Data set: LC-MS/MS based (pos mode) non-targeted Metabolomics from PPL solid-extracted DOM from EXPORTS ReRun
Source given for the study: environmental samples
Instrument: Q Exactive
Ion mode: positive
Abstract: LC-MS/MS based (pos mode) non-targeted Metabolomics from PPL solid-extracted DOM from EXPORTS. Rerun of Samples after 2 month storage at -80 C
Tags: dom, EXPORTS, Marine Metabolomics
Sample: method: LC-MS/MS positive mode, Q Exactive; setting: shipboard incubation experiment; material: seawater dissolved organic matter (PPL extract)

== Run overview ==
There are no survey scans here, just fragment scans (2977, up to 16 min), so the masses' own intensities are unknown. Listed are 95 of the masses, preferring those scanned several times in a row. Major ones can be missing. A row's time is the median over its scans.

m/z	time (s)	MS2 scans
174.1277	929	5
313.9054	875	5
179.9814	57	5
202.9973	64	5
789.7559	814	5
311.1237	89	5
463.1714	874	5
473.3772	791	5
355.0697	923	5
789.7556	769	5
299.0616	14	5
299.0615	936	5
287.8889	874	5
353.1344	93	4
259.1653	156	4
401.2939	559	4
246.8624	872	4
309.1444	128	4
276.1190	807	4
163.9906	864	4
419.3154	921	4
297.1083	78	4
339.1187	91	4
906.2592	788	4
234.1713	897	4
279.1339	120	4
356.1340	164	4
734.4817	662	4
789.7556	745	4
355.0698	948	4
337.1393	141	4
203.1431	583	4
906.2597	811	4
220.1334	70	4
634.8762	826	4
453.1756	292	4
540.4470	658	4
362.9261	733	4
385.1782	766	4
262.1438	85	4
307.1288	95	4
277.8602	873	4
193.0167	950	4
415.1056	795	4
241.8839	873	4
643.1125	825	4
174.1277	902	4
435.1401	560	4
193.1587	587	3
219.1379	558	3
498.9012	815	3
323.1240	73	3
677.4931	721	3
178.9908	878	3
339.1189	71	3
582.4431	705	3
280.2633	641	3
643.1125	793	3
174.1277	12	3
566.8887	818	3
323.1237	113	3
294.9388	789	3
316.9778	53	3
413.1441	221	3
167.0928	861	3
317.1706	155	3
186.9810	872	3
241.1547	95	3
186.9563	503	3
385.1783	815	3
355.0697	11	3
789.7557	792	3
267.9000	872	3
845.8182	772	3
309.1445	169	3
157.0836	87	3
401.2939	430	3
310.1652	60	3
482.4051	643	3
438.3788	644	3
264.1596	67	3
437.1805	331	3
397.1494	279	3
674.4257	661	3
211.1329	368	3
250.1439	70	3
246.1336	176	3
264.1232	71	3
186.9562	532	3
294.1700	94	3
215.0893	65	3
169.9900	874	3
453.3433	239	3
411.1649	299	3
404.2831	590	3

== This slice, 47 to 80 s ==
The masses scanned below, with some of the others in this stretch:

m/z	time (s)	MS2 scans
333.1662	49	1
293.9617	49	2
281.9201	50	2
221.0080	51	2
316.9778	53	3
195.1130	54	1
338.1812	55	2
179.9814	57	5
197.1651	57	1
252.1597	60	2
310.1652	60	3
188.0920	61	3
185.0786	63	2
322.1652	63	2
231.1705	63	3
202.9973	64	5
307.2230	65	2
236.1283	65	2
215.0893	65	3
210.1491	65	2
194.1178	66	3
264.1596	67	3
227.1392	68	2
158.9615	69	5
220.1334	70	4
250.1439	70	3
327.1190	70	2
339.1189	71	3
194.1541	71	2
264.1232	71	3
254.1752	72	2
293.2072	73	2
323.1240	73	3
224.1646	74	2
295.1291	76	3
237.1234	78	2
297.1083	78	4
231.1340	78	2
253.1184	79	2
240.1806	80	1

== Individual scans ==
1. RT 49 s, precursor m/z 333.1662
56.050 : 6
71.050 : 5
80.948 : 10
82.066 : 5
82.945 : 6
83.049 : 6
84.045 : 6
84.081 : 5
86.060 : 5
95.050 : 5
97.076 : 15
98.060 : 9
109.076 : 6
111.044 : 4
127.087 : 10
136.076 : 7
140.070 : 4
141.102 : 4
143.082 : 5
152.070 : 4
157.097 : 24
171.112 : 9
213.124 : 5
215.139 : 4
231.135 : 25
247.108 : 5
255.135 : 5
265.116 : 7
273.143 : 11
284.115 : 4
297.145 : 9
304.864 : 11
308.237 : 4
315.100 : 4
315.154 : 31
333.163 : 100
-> Losses from the precursor: 2 H2O to 297.145. Fragments with one fitting formula: 143.082 C6H11N2O2+, 136.076 C8H10NO+, 127.087 C6H11N2O+, 111.044 C6H7O2+, 109.076 C6H9N2+, 98.060 C5H8NO+, 97.076 C5H9N2+, 95.050 C6H7O+, 86.060 C4H8NO+, 84.081 C5H10N+, 83.049 C5H7O+, 82.066 C5H8N+, 71.050 C4H7O+. Often a marker: 136.076 (tyrosine immonium), 84.081 (lysine or pipecolate immonium); isomers are possible. Formula: undetermined. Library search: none.

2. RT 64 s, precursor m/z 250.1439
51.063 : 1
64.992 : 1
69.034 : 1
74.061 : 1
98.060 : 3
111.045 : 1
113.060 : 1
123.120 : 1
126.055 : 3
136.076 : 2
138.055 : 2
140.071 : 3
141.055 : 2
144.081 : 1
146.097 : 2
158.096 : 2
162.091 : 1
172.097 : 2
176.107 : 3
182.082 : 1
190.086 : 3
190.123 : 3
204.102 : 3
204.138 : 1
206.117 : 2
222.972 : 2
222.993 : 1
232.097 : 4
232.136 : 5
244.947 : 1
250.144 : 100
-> Tentative composition C14H20NO3+.
Fragment ions: 250.144 precursor; 206.117 C12H16NO2+; 204.138 C13H18NO+; 204.102 C12H14NO2+; 190.123 C12H16NO+; 190.086 C11H12NO2+; 182.082 C9H12NO3+; 176.107 C11H14NO+; 172.097 C8H14NO3+; 162.091 C10H12NO+; 158.096 C11H12N+; 146.097 C10H12N+; 144.081 C10H10N+; 141.055 C7H9O3+; 140.071 C7H10NO2+; 138.055 C7H8NO2+; 136.076 C8H10NO+; 126.055 C6H8NO2+; 113.060 C6H9O2+; 111.045 C6H7O2+; 98.060 C5H8NO+; 74.061 C3H8NO+; 69.034 C4H5O+

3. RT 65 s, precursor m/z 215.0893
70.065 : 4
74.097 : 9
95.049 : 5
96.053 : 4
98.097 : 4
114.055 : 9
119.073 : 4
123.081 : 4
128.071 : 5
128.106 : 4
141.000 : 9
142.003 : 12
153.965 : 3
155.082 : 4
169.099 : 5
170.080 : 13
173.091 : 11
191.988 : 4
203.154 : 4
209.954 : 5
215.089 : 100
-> Fragments with one fitting formula: 155.082 C7H11N2O2+, 70.065 C4H8N+. Often a marker: 70.065 (proline immonium); isomers are possible. Formula: undetermined. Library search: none.

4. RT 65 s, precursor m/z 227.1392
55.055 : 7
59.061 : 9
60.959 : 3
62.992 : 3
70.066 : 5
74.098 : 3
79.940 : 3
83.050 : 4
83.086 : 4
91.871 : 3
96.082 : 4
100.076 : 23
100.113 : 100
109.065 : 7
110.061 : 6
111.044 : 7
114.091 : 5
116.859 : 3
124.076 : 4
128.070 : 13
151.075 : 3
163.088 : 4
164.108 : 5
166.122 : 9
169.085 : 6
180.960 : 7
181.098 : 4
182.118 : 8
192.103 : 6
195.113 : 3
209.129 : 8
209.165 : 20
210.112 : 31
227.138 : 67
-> C11H19N2O3+; most likely C11H18N2O3 as [M+H]+. No structure assigned.
Fragment ions: 227.138 precursor; 210.112 C11H16NO3+; 209.129 C11H17N2O2+; 182.118 C10H16NO2+; 169.085 C9H13O3+; 166.122 C10H16NO+; 164.108 C10H14NO+; 128.070 C6H10NO2+; 114.091 C6H12NO+; 111.044 C6H7O2+; 110.061 C6H8NO+; 109.065 C7H9O+; 100.113 C6H14N+; 100.076 C5H10NO+; 83.086 C6H11+; 70.066 C4H8N+; 59.061 C2H7N2+; 55.055 C4H7+

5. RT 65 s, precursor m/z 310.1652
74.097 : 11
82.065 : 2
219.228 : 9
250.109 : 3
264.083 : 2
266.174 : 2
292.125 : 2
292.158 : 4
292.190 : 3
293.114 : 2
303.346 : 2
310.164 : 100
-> Fragments with one fitting formula: 82.065 C5H8N+, 74.097 C4H12N+. Formula: undetermined. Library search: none.

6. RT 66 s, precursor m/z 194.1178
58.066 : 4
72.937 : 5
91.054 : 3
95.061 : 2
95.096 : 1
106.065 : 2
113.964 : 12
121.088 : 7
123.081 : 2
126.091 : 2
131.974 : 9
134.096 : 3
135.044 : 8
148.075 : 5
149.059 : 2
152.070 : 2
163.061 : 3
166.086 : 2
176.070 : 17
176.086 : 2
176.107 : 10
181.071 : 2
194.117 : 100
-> Tentative composition C11H16NO2+.

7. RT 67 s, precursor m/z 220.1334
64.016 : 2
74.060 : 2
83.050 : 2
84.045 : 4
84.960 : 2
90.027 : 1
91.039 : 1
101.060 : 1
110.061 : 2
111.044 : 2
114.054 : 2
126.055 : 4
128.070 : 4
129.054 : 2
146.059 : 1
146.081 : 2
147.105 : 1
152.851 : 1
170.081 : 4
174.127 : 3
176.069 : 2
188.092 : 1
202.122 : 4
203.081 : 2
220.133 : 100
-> Tentative composition C13H18NO2+. A better scan would help confirm this.

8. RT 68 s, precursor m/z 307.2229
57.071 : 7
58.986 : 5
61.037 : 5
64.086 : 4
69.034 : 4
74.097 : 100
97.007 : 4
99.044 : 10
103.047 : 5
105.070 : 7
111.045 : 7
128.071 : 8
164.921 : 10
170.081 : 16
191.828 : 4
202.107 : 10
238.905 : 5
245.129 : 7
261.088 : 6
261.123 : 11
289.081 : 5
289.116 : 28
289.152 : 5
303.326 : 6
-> Fragments with one fitting formula: 105.070 C8H9+, 99.044 C5H7O2+. Formula: undetermined. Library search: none.

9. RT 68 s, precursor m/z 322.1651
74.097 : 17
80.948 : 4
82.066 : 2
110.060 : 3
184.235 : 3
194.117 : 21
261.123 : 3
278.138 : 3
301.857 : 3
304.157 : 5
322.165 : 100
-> Tentative composition C17H24NO5+.
Fragment ions: 322.165 precursor; 278.138 C15H20NO4+; 194.117 C11H16NO2+; 110.060 C6H8NO+; 82.066 C5H8N+; 74.097 C4H12N+

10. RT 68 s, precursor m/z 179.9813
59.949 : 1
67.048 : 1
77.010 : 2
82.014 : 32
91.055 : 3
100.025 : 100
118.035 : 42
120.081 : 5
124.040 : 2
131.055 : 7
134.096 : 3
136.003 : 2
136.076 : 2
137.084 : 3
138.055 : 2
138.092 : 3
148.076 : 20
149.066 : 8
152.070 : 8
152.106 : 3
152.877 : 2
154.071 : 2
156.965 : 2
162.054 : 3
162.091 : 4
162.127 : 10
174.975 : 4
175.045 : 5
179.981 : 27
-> Losses from the precursor: SO3 to 100.025. Formula: undetermined. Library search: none.

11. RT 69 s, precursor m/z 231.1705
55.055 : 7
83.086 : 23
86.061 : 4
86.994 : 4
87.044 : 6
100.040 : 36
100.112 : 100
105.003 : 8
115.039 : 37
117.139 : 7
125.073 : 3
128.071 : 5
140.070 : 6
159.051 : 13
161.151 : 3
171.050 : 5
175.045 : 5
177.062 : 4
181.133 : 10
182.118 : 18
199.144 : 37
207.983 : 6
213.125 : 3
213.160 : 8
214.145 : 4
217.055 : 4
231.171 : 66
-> Tentatively methyl 4-(6-aminohexylamino)-4-oxobutanoate, COC(=O)CCC(=O)NCCCCCCN (C11H22N2O3, [M+H]+). Class: Fatty Acyls.
Fragment ions: 231.171 precursor; 213.160 C11H21N2O2+; 199.144 C10H19N2O2+; 182.118 C10H16NO2+; 181.133 C10H17N2O+; 128.071 C6H10NO2+; 117.139 C6H17N2+; 115.039 C5H7O3+; 100.112 C6H14N+; 100.040 C4H6NO2+; 87.044 C4H7O2+; 86.061 C4H8NO+; 83.086 C6H11+; 55.055 C4H7+
Candidates for C11H22N2O3 [M+H]+, with the chance of each: methyl 4-(6-aminohexylamino)-4-oxobutanoate, COC(=O)CCC(=O)NCCCCCCN, p=56%; 5-(6-aminohexylamino)-5-oxopentanoic acid, NCCCCCCNC(=O)CCCC(=O)O, p=6%; none of these, p=38%

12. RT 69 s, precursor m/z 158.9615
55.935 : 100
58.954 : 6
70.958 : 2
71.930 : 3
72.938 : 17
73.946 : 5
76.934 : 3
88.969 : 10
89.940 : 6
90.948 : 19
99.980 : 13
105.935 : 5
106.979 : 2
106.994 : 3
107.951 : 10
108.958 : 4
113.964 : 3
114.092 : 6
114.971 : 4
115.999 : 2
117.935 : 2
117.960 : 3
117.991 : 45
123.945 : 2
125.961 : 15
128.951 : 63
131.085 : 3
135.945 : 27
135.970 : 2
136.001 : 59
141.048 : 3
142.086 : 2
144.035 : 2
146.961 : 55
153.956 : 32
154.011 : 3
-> Reads as salt cluster ion.

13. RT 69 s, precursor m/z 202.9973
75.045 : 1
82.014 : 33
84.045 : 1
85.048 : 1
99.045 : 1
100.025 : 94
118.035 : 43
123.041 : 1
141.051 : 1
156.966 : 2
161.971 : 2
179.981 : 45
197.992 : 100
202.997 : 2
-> Reads as magnesium adduct ion (MgC4H7N2O4S+).

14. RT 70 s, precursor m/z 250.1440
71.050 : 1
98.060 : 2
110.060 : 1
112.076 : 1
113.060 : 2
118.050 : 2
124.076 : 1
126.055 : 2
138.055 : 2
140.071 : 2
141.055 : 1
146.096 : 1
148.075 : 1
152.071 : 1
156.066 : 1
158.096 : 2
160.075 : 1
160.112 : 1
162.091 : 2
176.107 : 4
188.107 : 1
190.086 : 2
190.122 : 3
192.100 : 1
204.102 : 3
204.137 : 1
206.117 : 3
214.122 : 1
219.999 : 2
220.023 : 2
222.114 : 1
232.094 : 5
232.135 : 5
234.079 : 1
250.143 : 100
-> The ion is C14H20NO3+.
Fragment ions: 250.143 precursor; 222.114 C12H16NO3+; 206.117 C12H16NO2+; 204.102 C12H14NO2+; 190.122 C12H16NO+; 190.086 C11H12NO2+; 188.107 C12H14NO+; 176.107 C11H14NO+; 162.091 C10H12NO+; 160.112 C11H14N+; 160.075 C10H10NO+; 158.096 C11H12N+; 156.066 C7H10NO3+; 152.071 C8H10NO2+; 146.096 C10H12N+; 141.055 C7H9O3+; 140.071 C7H10NO2+; 138.055 C7H8NO2+; 126.055 C6H8NO2+; 124.076 C7H10NO+; 118.050 C4H8NO3+; 113.060 C6H9O2+; 112.076 C6H10NO+; 110.060 C6H8NO+; 98.060 C5H8NO+; 71.050 C4H7O+

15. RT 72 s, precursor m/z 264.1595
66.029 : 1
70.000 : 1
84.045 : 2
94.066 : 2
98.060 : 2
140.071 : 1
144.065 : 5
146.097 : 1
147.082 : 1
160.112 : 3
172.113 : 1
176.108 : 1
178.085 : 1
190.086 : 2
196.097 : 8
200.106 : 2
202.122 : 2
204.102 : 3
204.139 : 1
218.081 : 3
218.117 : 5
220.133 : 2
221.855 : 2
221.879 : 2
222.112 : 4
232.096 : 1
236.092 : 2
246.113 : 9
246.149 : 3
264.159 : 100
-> The ion is C15H22NO3+. A better scan would help confirm this.
Fragment ions: 264.159 precursor; 246.149 C15H20NO2+; 220.133 C13H18NO2+; 218.117 C13H16NO2+; 204.139 C13H18NO+; 204.102 C12H14NO2+; 202.122 C13H16NO+; 196.097 C10H14NO3+; 190.086 C11H12NO2+; 176.108 C11H14NO+; 172.113 C12H14N+; 160.112 C11H14N+; 146.097 C10H12N+; 144.065 C6H10NO3+; 140.071 C7H10NO2+; 98.060 C5H8NO+; 94.066 C6H8N+; 84.045 C4H6NO+

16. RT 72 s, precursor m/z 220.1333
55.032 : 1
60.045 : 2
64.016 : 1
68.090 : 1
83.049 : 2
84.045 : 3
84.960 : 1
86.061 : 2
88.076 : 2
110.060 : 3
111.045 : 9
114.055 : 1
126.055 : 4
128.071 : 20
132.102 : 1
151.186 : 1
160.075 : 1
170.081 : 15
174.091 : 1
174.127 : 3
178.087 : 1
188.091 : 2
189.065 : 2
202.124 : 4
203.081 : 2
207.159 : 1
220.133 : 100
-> C13H18NO2+; most likely C13H17NO2 as [M+H]+. No structure assigned.
Fragment ions: 220.133 precursor; 202.124 C13H16NO+; 178.087 C10H12NO2+; 132.102 C6H14NO2+; 128.071 C6H10NO2+; 126.055 C6H8NO2+; 114.055 C5H8NO2+; 111.045 C6H7O2+; 110.060 C6H8NO+; 88.076 C4H10NO+; 86.061 C4H8NO+; 84.045 C4H6NO+; 83.049 C5H7O+; 60.045 C2H6NO+

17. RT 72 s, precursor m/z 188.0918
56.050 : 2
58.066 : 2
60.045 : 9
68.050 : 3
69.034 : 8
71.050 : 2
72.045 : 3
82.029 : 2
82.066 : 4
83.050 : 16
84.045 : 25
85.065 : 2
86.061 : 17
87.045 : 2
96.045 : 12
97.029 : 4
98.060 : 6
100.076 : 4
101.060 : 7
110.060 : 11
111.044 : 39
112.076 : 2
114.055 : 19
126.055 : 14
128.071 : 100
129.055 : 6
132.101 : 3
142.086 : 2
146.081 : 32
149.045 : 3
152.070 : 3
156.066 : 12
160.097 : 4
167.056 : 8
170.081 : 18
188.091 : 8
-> The ion is C8H14NO4+. Class: Organooxygen compounds.
Fragment ions: 188.091 precursor; 170.081 C8H12NO3+; 156.066 C7H10NO3+; 146.081 C6H12NO3+; 129.055 C6H9O3+; 128.071 C6H10NO2+; 126.055 C6H8NO2+; 114.055 C5H8NO2+; 111.044 C6H7O2+; 110.060 C6H8NO+; 101.060 C5H9O2+; 98.060 C5H8NO+; 97.029 C5H5O2+; 96.045 C5H6NO+; 86.061 C4H8NO+; 84.045 C4H6NO+; 83.050 C5H7O+; 82.066 C5H8N+; 69.034 C4H5O+; 60.045 C2H6NO+

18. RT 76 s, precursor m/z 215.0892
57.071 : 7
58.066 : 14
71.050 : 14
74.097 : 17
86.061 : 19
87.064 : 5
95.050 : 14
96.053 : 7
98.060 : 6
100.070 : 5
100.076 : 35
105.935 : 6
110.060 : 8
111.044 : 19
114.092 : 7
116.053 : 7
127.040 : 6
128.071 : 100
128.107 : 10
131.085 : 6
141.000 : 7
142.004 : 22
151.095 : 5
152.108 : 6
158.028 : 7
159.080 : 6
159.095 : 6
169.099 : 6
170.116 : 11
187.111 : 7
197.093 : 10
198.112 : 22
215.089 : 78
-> Fragments with one fitting formula: 110.060 C6H8NO+, 98.060 C5H8NO+, 86.061 C4H8NO+. Formula: undetermined. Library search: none.

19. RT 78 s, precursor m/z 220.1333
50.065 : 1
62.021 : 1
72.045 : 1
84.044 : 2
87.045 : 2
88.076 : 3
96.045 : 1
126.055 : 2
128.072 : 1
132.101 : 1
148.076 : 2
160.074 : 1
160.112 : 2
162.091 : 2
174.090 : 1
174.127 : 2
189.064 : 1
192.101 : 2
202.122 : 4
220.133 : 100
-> The ion is C13H18NO2+.
Fragment ions: 220.133 precursor; 202.122 C13H16NO+; 174.127 C12H16N+; 162.091 C10H12NO+; 160.112 C11H14N+; 148.076 C9H10NO+; 132.101 C6H14NO2+; 128.072 C6H10NO2+; 126.055 C6H8NO2+; 96.045 C5H6NO+; 88.076 C4H10NO+; 87.045 C4H7O2+; 84.044 C4H6NO+; 72.045 C3H6NO+

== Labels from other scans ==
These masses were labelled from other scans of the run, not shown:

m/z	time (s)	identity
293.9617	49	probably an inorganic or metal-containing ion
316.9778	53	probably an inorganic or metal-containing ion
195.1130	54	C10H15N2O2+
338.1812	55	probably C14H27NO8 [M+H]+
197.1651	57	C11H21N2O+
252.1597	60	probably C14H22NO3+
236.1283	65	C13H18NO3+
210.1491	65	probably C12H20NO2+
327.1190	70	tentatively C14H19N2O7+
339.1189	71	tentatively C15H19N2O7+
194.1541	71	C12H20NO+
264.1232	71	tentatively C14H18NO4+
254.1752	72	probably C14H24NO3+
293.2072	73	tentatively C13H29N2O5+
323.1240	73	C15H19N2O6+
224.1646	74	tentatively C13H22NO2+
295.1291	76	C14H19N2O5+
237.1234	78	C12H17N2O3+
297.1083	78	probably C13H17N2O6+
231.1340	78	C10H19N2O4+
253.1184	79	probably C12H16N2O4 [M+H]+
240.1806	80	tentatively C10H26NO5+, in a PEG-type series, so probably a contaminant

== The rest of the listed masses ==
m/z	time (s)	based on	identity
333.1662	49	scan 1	not assigned
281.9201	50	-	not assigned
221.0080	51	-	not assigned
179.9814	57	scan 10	not assigned
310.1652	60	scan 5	not assigned
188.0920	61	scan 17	C8H14NO4+
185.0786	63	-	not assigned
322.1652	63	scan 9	tentatively C17H24NO5+
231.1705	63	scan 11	tentatively methyl 4-(6-aminohexylamino)-4-oxobutanoate, C11H22N2O3 [M+H]+, usually a lab contaminant
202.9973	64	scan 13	probably a magnesium adduct ion
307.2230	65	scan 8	not assigned
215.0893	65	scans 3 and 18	not assigned
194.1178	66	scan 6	tentatively C11H16NO2+
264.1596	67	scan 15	probably C15H22NO3+
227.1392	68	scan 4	probably C11H18N2O3 [M+H]+
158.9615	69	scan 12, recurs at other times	probably a salt cluster ion (perhaps background, or a peak's tail)
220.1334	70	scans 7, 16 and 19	probably C13H17NO2 [M+H]+
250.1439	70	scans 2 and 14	tentatively C14H20NO3+